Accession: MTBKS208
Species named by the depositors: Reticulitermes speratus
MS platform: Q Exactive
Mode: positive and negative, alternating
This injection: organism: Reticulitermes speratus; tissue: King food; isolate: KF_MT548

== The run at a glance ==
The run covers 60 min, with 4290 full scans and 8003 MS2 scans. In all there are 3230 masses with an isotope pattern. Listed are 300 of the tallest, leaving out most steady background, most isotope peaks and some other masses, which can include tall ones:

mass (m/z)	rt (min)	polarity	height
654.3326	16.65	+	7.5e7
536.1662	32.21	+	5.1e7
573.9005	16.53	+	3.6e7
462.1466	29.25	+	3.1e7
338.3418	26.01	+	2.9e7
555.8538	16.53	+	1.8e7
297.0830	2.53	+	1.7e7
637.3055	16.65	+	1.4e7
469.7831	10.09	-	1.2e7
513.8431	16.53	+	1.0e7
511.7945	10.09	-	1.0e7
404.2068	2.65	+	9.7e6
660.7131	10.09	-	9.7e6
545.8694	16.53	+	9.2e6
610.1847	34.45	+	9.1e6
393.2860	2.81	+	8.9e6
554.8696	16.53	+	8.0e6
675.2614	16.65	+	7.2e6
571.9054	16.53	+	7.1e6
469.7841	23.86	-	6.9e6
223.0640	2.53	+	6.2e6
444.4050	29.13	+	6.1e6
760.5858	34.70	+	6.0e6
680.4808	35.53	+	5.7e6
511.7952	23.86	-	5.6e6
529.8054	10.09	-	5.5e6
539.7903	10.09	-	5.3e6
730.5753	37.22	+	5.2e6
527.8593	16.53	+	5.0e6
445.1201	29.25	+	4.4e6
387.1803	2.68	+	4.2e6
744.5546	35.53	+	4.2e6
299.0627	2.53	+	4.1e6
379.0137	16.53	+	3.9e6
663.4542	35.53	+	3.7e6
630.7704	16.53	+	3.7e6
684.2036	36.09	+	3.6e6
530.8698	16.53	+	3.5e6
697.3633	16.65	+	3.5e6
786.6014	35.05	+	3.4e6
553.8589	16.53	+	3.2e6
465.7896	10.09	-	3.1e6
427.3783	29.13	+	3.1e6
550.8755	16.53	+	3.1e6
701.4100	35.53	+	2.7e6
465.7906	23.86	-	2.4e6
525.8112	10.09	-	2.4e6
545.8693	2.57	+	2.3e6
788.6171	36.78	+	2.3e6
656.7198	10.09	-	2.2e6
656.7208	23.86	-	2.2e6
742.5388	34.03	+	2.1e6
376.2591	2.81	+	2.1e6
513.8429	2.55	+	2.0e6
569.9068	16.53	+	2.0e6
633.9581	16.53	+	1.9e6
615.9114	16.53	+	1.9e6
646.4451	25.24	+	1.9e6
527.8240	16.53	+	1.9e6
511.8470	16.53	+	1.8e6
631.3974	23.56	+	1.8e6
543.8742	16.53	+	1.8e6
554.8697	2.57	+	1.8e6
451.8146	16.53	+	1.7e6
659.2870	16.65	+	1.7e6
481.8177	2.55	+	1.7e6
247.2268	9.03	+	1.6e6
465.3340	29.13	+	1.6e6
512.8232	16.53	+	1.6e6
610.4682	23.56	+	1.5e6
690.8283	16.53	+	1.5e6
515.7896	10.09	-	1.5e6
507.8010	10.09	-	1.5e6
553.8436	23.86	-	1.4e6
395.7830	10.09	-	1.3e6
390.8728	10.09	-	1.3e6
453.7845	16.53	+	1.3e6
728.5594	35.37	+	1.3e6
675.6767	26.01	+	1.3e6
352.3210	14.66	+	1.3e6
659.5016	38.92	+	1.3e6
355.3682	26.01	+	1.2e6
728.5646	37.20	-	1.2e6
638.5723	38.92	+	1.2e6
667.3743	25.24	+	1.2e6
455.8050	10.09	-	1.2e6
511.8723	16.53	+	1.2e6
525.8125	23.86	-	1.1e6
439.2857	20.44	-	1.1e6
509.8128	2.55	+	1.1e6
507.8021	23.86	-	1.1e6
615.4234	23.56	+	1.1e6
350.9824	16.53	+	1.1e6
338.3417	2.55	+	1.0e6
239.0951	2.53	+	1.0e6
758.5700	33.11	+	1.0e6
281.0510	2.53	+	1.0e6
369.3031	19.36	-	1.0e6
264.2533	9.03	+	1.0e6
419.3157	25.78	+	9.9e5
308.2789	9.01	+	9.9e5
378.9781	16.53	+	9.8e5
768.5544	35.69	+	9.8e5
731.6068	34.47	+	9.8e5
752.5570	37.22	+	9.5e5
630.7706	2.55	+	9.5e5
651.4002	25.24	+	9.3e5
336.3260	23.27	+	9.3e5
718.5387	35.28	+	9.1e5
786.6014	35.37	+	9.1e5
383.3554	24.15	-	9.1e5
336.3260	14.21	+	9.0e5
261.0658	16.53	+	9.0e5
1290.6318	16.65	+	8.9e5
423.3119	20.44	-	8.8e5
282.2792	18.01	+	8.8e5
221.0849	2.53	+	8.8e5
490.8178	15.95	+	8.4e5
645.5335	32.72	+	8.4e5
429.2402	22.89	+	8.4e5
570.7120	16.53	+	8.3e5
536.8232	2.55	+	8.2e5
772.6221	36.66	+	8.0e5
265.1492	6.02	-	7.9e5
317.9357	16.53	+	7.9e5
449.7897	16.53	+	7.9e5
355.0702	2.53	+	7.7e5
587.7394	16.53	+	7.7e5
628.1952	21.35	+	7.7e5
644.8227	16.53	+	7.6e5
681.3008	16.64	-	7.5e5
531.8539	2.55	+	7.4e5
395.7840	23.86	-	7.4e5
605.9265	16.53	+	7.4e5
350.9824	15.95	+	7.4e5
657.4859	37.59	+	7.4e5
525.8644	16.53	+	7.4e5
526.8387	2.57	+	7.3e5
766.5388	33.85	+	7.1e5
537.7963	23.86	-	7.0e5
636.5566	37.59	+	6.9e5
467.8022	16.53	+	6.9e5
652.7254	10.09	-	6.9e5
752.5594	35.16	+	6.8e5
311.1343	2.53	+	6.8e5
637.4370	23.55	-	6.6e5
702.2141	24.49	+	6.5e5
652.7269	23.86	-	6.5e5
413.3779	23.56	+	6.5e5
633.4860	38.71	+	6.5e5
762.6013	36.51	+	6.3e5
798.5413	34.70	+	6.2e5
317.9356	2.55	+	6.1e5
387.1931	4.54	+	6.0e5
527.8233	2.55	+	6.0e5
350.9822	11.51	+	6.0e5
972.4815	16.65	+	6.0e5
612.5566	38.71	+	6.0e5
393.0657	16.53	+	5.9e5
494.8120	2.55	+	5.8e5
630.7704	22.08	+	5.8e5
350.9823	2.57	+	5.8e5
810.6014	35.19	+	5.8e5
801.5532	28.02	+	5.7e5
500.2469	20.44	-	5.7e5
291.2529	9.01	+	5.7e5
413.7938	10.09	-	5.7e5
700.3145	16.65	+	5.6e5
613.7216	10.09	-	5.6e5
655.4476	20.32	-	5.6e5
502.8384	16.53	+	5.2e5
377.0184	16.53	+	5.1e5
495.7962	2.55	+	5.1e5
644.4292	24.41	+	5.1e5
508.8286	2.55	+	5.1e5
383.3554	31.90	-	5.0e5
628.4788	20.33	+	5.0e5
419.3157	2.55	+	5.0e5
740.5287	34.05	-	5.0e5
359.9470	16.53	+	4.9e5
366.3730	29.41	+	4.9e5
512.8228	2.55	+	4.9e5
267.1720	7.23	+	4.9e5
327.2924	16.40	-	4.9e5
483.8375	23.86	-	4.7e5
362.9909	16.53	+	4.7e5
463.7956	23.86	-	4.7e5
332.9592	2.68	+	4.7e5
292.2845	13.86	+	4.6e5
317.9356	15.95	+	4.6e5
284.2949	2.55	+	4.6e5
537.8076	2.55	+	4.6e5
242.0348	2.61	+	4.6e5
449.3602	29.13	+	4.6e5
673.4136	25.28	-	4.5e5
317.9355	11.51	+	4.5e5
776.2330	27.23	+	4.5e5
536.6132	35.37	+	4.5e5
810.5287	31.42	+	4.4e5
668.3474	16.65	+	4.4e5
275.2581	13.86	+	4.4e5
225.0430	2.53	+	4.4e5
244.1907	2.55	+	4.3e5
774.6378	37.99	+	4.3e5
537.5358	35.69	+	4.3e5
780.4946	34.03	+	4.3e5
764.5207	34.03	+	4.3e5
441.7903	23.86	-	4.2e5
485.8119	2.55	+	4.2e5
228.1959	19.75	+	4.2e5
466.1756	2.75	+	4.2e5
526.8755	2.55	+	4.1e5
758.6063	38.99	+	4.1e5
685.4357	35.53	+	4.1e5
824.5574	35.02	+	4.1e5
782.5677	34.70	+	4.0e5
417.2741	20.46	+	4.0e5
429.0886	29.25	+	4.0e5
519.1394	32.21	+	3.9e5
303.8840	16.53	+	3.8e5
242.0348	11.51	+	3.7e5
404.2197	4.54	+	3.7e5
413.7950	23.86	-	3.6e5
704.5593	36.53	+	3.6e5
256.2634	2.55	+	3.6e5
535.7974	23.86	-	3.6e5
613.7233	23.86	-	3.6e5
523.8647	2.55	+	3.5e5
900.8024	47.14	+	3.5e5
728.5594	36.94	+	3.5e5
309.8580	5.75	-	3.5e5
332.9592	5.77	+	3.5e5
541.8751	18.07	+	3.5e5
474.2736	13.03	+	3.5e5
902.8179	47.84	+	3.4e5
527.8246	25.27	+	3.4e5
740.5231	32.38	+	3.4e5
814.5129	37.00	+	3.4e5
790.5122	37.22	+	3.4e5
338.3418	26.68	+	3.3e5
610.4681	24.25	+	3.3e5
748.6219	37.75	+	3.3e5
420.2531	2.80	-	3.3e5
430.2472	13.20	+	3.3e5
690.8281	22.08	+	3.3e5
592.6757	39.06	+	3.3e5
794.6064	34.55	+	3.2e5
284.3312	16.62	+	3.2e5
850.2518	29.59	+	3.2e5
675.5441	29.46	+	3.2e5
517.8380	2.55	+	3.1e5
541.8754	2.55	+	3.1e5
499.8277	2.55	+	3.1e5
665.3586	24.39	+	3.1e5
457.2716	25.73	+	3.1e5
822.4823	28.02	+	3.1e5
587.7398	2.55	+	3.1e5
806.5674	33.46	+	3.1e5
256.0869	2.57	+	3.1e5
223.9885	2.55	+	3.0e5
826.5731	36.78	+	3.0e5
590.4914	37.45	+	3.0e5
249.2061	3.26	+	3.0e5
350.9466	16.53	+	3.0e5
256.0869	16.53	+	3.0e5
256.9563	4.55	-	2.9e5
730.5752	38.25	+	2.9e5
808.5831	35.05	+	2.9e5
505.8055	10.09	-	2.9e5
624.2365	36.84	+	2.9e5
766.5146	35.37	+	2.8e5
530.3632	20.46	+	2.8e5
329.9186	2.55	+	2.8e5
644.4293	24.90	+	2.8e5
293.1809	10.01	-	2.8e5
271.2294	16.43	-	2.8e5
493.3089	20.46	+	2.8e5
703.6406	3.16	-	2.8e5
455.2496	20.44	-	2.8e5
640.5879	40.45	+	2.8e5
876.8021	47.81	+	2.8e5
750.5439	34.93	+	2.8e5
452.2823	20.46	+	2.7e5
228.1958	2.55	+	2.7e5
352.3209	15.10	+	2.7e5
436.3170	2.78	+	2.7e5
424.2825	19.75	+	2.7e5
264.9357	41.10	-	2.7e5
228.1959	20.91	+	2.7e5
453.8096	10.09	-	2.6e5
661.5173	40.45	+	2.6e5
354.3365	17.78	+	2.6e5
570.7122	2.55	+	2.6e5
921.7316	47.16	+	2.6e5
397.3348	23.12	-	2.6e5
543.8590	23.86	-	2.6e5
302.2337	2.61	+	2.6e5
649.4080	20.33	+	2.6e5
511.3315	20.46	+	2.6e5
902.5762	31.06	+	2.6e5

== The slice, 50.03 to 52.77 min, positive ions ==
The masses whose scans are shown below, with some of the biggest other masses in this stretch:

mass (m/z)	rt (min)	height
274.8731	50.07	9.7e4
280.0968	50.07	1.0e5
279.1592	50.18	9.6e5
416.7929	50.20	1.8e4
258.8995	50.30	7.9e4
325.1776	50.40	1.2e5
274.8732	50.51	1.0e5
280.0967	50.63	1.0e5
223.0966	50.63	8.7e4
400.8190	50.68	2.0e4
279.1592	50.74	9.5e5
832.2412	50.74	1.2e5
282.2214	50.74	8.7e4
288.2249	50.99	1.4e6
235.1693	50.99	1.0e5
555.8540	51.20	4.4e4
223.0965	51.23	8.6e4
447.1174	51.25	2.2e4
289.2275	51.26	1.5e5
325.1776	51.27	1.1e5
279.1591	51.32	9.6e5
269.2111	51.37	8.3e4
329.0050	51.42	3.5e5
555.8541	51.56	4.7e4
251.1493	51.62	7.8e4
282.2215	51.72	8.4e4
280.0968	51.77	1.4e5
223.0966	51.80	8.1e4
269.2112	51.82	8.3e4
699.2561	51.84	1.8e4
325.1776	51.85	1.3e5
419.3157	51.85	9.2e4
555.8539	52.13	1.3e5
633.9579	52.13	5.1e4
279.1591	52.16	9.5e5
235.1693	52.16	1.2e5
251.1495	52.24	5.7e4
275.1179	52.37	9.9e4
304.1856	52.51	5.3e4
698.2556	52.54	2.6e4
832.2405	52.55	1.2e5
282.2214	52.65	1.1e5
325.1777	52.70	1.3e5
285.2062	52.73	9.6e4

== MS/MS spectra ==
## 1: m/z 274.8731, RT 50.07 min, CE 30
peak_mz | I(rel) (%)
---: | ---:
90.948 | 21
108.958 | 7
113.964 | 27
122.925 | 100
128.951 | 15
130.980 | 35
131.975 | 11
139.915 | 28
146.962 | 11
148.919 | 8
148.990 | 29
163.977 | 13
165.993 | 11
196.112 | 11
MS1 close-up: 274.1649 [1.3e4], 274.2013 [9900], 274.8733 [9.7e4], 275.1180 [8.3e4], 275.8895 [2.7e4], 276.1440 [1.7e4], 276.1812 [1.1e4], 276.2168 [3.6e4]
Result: Likely inorganic or metal-containing ion. The spectrum may be mixed.

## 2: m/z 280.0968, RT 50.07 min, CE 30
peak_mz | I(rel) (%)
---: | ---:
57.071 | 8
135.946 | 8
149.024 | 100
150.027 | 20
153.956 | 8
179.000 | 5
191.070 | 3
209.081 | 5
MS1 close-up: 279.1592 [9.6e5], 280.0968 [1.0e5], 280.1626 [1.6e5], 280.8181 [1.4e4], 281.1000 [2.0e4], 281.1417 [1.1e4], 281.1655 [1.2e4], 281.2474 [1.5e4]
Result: Tentative formulas, best first: C17H14NO3+, score 0.80. If right, neutral C17H13NO3, [M+H]+. The spectrum may be mixed.

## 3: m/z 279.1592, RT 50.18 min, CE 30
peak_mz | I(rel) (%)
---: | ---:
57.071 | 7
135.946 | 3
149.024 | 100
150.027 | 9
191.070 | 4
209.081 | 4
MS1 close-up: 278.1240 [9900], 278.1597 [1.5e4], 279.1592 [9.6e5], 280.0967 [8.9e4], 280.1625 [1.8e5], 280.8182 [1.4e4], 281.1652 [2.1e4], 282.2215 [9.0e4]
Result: Fragment formulas: 209.081 C11H13O4+, 149.024 C8H5O3+, 57.071 C4H9+. [M+H]+ of C16H22O4; a weak lead is Dibutyl phthalate, CCCCOC(=O)c1ccccc1C(=O)OCCCC or something close to it. Likely class: Benzene and substituted derivatives.

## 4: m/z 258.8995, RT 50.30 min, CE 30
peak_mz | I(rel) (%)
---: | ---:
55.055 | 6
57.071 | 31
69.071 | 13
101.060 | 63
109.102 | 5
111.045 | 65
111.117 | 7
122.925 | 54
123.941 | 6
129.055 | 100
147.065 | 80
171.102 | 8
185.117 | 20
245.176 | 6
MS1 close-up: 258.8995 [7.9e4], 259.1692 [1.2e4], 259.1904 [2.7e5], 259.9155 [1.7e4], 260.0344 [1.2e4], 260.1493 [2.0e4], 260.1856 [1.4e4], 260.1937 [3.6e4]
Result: Unknown. The spectrum may be mixed.

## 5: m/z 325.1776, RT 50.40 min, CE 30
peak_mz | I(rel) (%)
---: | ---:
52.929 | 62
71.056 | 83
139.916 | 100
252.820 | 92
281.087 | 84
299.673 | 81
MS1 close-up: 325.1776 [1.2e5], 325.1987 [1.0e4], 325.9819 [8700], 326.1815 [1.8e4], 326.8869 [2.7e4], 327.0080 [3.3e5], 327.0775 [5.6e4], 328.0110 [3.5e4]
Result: Ion formula C16H30KO4+; adduct and structure open. Another ion of the same compound would help confirm this. Much of the strong signal is not assigned to this ion.

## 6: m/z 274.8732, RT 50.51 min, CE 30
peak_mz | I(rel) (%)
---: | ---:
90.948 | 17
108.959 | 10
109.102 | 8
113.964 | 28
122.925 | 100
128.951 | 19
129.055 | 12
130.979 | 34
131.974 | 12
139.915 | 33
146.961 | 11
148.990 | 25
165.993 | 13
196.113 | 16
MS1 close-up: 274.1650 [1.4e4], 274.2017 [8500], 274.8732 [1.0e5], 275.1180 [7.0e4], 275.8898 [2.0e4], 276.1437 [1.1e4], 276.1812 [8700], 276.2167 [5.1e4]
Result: Likely inorganic or metal-containing ion. The spectrum may be mixed.

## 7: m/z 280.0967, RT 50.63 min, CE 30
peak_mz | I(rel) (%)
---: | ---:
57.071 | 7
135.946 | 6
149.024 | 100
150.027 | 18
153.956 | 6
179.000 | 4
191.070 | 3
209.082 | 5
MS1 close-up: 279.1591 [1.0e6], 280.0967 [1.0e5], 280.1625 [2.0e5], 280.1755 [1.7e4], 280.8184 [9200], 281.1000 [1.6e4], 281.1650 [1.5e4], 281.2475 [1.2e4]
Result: Tentative formulas, best first: C17H14NO3+, score 0.81. If right, neutral C17H13NO3, [M+H]+. The spectrum may be mixed.

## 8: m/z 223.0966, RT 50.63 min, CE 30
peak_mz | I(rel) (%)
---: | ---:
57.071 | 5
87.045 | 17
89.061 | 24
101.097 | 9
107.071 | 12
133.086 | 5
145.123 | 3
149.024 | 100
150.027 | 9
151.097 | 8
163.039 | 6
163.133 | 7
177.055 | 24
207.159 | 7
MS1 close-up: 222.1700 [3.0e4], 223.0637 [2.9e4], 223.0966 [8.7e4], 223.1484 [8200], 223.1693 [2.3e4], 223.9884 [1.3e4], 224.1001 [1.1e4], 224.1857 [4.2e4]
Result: Assigned product ions: 177.055 C10H9O3+, 149.024 C8H5O3+, 89.061 C4H9O2+, 87.045 C4H7O2+. Likely Diethyl phthalate, CCOC(=O)c1ccccc1C(=O)OCC (C12H14O4, [M+H]+). Likely class: Benzene and substituted derivatives.
Candidates for C12H14O4 [M+H]+, with the chance of each: 85% Diethyl phthalate, CCOC(=O)c1ccccc1C(=O)OCC | 15% other

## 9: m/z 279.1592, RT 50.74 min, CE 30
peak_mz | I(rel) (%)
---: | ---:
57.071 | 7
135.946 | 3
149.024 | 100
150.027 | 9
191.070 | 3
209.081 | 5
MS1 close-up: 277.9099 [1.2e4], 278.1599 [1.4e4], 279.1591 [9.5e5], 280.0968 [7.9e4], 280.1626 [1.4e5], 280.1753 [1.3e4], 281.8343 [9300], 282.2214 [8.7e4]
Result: Assigned ions: 209.081 C11H13O4+, 149.024 C8H5O3+, 57.071 C4H9+. [M+H]+ of C16H22O4; a weak lead is Dibutyl phthalate, CCCCOC(=O)c1ccccc1C(=O)OCCCC or something close to it. Likely class: Benzene and substituted derivatives.

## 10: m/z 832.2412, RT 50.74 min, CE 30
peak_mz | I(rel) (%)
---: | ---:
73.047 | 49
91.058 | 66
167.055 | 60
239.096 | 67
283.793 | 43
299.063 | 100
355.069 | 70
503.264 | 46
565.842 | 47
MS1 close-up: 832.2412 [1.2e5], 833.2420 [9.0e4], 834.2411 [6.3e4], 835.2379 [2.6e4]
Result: Likely siloxane background ion.

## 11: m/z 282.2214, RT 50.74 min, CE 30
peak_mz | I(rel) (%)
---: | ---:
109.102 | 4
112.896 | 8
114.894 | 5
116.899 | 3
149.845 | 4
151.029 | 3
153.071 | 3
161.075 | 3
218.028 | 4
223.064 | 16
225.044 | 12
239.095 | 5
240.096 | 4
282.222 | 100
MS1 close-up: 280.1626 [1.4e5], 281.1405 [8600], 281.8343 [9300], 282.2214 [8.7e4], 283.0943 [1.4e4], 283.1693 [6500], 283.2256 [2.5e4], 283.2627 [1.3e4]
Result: Likely siloxane background ion. A better scan would help confirm this.

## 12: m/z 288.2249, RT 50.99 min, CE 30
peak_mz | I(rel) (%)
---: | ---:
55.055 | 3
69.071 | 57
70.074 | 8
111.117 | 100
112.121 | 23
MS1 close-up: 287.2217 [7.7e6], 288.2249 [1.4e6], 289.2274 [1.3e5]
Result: Likely 2,2,4-Trimethyl-1,3-pentadienol diisobutyrate, CC(C)C(=O)OCC(C)(C)C(OC(=O)C(C)C)C(C)C (C16H30O4, [M+H]+). Likely class: Carboxylic acids and derivatives. What was isolated is the M+1 isotope of that ion.

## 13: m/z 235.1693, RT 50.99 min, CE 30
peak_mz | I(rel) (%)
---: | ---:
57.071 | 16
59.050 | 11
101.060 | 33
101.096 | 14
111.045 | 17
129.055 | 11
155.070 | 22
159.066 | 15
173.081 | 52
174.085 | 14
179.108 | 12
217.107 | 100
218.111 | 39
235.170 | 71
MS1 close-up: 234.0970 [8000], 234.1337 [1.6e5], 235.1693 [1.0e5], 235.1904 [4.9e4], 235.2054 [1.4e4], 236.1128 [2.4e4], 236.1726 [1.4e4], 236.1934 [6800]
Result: Ion formula probably C15H23O2+. This spectrum alone may not be enough to confirm it. Much of the strong signal is not assigned to this ion.

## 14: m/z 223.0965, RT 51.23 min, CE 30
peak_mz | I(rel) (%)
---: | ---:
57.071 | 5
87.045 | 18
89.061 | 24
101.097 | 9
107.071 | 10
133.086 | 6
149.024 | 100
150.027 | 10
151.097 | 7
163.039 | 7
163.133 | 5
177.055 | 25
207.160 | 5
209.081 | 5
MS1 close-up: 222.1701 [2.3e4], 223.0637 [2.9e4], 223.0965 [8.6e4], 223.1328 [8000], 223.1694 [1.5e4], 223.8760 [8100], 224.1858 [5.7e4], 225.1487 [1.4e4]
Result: Assigned product ions: 177.055 C10H9O3+, 163.039 C9H7O3+, 149.024 C8H5O3+, 107.071 C4H11O3+, 89.061 C4H9O2+, 87.045 C4H7O2+. Likely Diethyl phthalate, CCOC(=O)c1ccccc1C(=O)OCC (C12H14O4, [M+H]+). Likely class: Benzene and substituted derivatives.
Candidates for C12H14O4 [M+H]+, with the chance of each: 85% Diethyl phthalate, CCOC(=O)c1ccccc1C(=O)OCC | 15% other

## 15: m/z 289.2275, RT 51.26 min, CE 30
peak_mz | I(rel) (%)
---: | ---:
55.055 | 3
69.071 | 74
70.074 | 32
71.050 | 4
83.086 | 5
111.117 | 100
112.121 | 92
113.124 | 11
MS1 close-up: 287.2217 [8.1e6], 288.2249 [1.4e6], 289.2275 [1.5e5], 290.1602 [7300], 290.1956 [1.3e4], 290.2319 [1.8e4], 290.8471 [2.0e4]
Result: Unassigned.

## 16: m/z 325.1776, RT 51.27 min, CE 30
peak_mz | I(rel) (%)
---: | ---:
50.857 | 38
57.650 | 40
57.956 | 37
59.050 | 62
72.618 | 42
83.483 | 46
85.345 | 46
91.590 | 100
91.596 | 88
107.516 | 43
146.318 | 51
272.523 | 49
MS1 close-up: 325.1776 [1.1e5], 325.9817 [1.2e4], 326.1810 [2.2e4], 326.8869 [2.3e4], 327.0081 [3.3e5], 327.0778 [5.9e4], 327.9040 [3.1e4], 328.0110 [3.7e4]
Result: Ion formula C16H30KO4+; adduct and structure open. Another ion of the same compound would help confirm this. Much of the strong signal is not assigned to this ion.

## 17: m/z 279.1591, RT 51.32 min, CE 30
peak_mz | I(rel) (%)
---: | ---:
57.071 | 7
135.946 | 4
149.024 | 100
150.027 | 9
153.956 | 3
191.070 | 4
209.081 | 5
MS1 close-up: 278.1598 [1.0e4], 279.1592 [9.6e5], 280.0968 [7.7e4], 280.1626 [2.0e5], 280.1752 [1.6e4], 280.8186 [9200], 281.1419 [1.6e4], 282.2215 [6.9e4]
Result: Fragment formulas: 209.081 C11H13O4+, 149.024 C8H5O3+, 57.071 C4H9+. [M+H]+ of C16H22O4; a weak lead is Dibutyl phthalate, CCCCOC(=O)c1ccccc1C(=O)OCCCC or something close to it. Likely class: Benzene and substituted derivatives.

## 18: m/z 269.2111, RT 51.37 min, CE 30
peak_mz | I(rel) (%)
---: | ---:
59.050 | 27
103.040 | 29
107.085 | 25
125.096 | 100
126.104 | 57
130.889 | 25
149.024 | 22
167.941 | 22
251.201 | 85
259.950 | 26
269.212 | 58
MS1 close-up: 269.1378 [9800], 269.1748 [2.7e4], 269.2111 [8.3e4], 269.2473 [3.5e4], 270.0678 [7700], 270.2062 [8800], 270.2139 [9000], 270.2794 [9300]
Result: Assigned ions: 251.201 C16H27O2+, 125.096 C8H13O+, 103.040 C4H7O3+, 59.050 C3H7O+. Ion formula probably C16H29O3+.
Candidates for C16H28O3 [M+H]+, with the chance of each: 17% CCC(C)C1OC(C(C)C(O)CC)=C(C)C(=O)C1C | 83% other

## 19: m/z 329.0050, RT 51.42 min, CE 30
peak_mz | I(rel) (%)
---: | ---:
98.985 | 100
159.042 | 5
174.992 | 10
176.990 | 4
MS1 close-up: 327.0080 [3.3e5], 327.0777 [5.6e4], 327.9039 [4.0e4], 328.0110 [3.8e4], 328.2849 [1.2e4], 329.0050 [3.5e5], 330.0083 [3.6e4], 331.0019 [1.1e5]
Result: Tentative formulas, best first: C8H11KN4O6P+, score 0.15.

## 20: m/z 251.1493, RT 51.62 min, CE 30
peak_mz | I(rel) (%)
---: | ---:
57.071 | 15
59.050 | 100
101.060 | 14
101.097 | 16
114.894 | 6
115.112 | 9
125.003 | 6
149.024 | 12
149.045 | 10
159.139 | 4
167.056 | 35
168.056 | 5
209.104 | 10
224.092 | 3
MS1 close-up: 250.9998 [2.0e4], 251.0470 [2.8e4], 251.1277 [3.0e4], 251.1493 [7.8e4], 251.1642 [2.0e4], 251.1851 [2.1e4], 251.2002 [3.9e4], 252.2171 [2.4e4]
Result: No annotation. The spectrum may be mixed.

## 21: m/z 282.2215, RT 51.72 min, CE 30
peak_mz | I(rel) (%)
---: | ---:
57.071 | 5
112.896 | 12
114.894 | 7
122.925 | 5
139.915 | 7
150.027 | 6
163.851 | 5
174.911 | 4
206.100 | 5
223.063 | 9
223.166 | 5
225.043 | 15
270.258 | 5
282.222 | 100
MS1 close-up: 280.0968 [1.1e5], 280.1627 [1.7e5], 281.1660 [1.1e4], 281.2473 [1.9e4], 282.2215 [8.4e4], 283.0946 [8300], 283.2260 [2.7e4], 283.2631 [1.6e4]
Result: Likely siloxane background ion. A better scan would help confirm this.

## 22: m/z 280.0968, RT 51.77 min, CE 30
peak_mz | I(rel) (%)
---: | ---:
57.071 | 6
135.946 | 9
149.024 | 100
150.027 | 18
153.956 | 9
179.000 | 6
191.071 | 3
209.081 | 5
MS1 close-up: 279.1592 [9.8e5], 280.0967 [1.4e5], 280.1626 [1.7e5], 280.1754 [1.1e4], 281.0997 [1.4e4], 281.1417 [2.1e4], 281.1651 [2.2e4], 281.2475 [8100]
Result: Tentative formulas, best first: C17H14NO3+, score 0.59. If right, neutral C17H13NO3, [M+H]+. The spectrum may be mixed.

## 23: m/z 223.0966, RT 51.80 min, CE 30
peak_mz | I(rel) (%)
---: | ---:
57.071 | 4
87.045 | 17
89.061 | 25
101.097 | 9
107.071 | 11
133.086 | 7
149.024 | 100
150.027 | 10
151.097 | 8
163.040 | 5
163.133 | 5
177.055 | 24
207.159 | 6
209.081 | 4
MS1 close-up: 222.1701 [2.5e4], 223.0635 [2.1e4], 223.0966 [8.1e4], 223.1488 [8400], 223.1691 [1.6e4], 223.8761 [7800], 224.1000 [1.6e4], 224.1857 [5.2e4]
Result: Fragments: 177.055 C10H9O3+, 149.024 C8H5O3+, 89.061 C4H9O2+, 87.045 C4H7O2+. Likely Diethyl phthalate, CCOC(=O)c1ccccc1C(=O)OCC (C12H14O4, [M+H]+). Likely class: Benzene and substituted derivatives.
Candidates for C12H14O4 [M+H]+, with the chance of each: 85% Diethyl phthalate, CCOC(=O)c1ccccc1C(=O)OCC | 15% other

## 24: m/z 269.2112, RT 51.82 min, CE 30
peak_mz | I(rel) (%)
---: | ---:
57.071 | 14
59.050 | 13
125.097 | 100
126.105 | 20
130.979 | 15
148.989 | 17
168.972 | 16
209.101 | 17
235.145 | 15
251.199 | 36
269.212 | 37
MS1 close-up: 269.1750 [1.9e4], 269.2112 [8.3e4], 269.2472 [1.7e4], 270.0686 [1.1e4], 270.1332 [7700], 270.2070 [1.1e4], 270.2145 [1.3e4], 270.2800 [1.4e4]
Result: [M+H-H2O]+ of C16H30O4; best candidate, uncertain: 2,2,4-Trimethyl-1,3-pentadienol diisobutyrate, CC(C)C(=O)OCC(C)(C)C(OC(=O)C(C)C)C(C)C. Another ion of the same compound would help confirm this.

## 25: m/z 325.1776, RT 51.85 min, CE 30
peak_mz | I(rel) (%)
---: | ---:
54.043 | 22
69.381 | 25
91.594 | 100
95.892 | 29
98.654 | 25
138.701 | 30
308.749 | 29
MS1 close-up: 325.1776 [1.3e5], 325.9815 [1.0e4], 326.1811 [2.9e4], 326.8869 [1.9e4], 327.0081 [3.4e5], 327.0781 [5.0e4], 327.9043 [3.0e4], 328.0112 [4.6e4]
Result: Ion formula C16H30KO4+; adduct and structure open. Another ion of the same compound would help confirm this. Much of the strong signal is not assigned to this ion.

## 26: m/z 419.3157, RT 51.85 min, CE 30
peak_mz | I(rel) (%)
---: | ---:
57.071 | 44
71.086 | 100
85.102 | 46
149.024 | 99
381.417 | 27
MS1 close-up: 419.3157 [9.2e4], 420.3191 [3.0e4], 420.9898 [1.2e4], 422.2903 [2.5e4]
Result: Peaks explained: 149.024 C8H5O3+, 71.086 C5H11+. C26H43O4+; most likely C26H42O4 as [M+H]+. No structure assigned. Likely class: Benzene and substituted derivatives.

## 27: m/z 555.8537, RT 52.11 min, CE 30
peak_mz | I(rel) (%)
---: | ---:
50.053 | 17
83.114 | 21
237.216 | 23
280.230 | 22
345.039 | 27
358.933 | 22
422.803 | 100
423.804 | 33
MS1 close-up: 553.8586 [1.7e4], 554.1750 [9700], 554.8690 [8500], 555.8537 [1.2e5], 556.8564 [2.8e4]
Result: Likely inorganic or metal-containing ion. A better scan would help confirm this.

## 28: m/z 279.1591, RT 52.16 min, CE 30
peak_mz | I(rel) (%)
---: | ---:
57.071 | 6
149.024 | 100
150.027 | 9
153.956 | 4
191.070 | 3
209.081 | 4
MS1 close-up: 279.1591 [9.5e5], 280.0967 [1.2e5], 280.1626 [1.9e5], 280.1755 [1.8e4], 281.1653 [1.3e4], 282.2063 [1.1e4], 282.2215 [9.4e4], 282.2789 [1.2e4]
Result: Fragment formulas: 209.081 C11H13O4+, 149.024 C8H5O3+, 57.071 C4H9+. [M+H]+ of C16H22O4; a weak lead is Dibutyl phthalate, CCCCOC(=O)c1ccccc1C(=O)OCCCC or something close to it. Likely class: Benzene and substituted derivatives.

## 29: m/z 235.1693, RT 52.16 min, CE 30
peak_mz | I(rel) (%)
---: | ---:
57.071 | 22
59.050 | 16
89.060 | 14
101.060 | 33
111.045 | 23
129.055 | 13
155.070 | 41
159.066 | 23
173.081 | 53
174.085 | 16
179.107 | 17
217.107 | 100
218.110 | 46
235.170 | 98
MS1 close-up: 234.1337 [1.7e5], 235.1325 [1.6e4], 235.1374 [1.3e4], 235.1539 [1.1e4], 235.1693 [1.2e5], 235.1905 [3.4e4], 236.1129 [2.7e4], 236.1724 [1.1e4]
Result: Ion formula probably C15H23O2+. This spectrum alone may not be enough to confirm it. Much of the strong signal is not assigned to this ion.

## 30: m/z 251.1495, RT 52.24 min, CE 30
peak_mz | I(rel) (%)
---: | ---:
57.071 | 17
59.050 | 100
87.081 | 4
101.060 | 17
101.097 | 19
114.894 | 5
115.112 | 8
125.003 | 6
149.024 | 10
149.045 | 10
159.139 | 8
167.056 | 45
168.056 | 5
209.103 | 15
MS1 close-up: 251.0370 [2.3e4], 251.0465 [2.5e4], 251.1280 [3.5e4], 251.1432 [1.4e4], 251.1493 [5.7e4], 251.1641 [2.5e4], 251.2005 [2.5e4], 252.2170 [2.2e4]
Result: Not annotated. The spectrum may be mixed.

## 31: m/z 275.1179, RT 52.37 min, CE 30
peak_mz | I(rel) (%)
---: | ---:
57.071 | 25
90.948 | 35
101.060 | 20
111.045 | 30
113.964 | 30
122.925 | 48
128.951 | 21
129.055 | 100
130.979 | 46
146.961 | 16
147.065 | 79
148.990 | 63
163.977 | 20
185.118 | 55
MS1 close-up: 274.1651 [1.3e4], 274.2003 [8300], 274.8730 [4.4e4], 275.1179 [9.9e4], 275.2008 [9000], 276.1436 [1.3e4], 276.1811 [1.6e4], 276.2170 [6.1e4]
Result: Likely iron adduct ion: FeC11H25NO3+.

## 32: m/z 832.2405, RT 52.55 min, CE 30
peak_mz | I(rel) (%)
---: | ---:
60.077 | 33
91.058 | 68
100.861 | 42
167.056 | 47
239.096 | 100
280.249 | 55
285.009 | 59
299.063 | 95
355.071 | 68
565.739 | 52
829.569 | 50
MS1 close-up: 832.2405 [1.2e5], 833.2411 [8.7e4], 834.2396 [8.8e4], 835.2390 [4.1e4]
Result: Likely siloxane background ion. A better scan would help confirm this.

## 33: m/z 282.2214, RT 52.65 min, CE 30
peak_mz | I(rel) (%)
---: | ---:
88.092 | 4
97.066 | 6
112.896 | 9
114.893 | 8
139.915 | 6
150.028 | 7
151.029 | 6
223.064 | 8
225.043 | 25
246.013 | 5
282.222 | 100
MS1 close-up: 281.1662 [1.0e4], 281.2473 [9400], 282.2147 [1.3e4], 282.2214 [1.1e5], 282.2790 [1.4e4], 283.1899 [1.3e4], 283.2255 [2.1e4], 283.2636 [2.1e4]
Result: Likely siloxane background ion.

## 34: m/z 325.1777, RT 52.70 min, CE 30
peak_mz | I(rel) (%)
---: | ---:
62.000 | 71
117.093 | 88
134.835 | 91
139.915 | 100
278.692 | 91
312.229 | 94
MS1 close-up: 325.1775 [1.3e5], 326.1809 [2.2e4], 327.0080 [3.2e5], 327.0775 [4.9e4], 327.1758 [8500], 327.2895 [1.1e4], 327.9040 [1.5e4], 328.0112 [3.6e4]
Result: Ion formula C16H30KO4+; adduct and structure open. Another ion of the same compound would help confirm this. Much of the strong signal is not assigned to this ion.

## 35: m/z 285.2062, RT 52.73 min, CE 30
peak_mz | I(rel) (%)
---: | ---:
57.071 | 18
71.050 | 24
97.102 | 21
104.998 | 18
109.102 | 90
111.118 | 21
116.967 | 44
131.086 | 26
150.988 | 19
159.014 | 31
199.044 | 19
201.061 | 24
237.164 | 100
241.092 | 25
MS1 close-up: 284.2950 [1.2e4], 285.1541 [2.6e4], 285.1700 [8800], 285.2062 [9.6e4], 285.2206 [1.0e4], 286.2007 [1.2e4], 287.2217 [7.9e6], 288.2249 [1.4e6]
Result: No confident match or formula.

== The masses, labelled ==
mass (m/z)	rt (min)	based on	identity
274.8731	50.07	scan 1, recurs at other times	probably an inorganic or metal-containing ion (perhaps background, or a peak's tail)
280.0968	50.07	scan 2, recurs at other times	not assigned (perhaps background, or a peak's tail)
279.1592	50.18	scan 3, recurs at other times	tentatively Dibutyl phthalate or an isomer, C16H22O4 [M+H]+, usually a lab contaminant (perhaps background, or a peak's tail)
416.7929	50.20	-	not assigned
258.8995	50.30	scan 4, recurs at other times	not assigned (perhaps background, or a peak's tail)
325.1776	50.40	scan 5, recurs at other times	probably C16H30KO4+ (the spectrum may be mixed) (perhaps background, or a peak's tail)
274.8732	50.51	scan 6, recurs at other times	probably an inorganic or metal-containing ion (perhaps background, or a peak's tail)
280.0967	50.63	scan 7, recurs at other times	not assigned (perhaps background, or a peak's tail)
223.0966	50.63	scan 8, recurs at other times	likely Diethyl phthalate, C12H14O4 [M+H]+, usually a lab contaminant (perhaps background, or a peak's tail)
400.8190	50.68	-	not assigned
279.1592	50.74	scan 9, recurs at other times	tentatively Dibutyl phthalate or an isomer, C16H22O4 [M+H]+, usually a lab contaminant (perhaps background, or a peak's tail)
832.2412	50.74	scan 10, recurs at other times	probably a siloxane background ion (perhaps background, or a peak's tail)
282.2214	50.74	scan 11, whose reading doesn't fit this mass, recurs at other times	not assigned (perhaps background, or a peak's tail)
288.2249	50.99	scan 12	perhaps an isotope peak of C16H31O4+
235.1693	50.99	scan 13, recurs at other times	tentatively C15H23O2+ (the spectrum may be mixed) (perhaps background, or a peak's tail)
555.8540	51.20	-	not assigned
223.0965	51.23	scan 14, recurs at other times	likely Diethyl phthalate, C12H14O4 [M+H]+, usually a lab contaminant (perhaps background, or a peak's tail)
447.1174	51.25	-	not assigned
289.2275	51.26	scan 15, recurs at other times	not assigned (perhaps background, or a peak's tail)
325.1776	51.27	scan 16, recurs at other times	probably C16H30KO4+ (the spectrum may be mixed) (perhaps background, or a peak's tail)
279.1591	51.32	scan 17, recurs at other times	tentatively Dibutyl phthalate or an isomer, C16H22O4 [M+H]+, usually a lab contaminant (perhaps background, or a peak's tail)
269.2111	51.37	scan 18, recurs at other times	tentatively C16H29O3+ (perhaps background, or a peak's tail)
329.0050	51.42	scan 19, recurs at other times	not assigned (perhaps background, or a peak's tail)
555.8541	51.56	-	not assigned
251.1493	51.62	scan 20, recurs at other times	not assigned (perhaps background, or a peak's tail)
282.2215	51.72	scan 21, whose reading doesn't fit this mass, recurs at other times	not assigned (perhaps background, or a peak's tail)
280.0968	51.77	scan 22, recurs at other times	not assigned (perhaps background, or a peak's tail)
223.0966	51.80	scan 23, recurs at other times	likely Diethyl phthalate, C12H14O4 [M+H]+, usually a lab contaminant (perhaps background, or a peak's tail)
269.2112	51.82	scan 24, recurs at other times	tentatively 2,2,4-Trimethyl-1,3-pentadienol diisobutyrate, C16H30O4 [M+H-H2O]+, usually a lab contaminant (perhaps background, or a peak's tail)
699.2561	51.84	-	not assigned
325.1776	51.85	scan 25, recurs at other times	probably C16H30KO4+ (the spectrum may be mixed) (perhaps background, or a peak's tail)
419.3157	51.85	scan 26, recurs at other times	probably C26H42O4 [M+H]+ (perhaps background, or a peak's tail)
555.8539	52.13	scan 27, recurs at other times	probably an inorganic or metal-containing ion (perhaps background, or a peak's tail)
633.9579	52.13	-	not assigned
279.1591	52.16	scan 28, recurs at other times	tentatively Dibutyl phthalate or an isomer, C16H22O4 [M+H]+, usually a lab contaminant (perhaps background, or a peak's tail)
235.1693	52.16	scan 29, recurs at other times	tentatively C15H23O2+ (the spectrum may be mixed) (perhaps background, or a peak's tail)
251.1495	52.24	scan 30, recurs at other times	not assigned (perhaps background, or a peak's tail)
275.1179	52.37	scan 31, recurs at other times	probably an iron adduct ion (perhaps background, or a peak's tail)
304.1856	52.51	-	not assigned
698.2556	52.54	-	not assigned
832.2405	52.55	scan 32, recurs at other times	probably a siloxane background ion (perhaps background, or a peak's tail)
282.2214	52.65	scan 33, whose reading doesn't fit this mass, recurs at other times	not assigned (perhaps background, or a peak's tail)
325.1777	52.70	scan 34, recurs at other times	probably C16H30KO4+ (the spectrum may be mixed) (perhaps background, or a peak's tail)
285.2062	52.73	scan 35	not assigned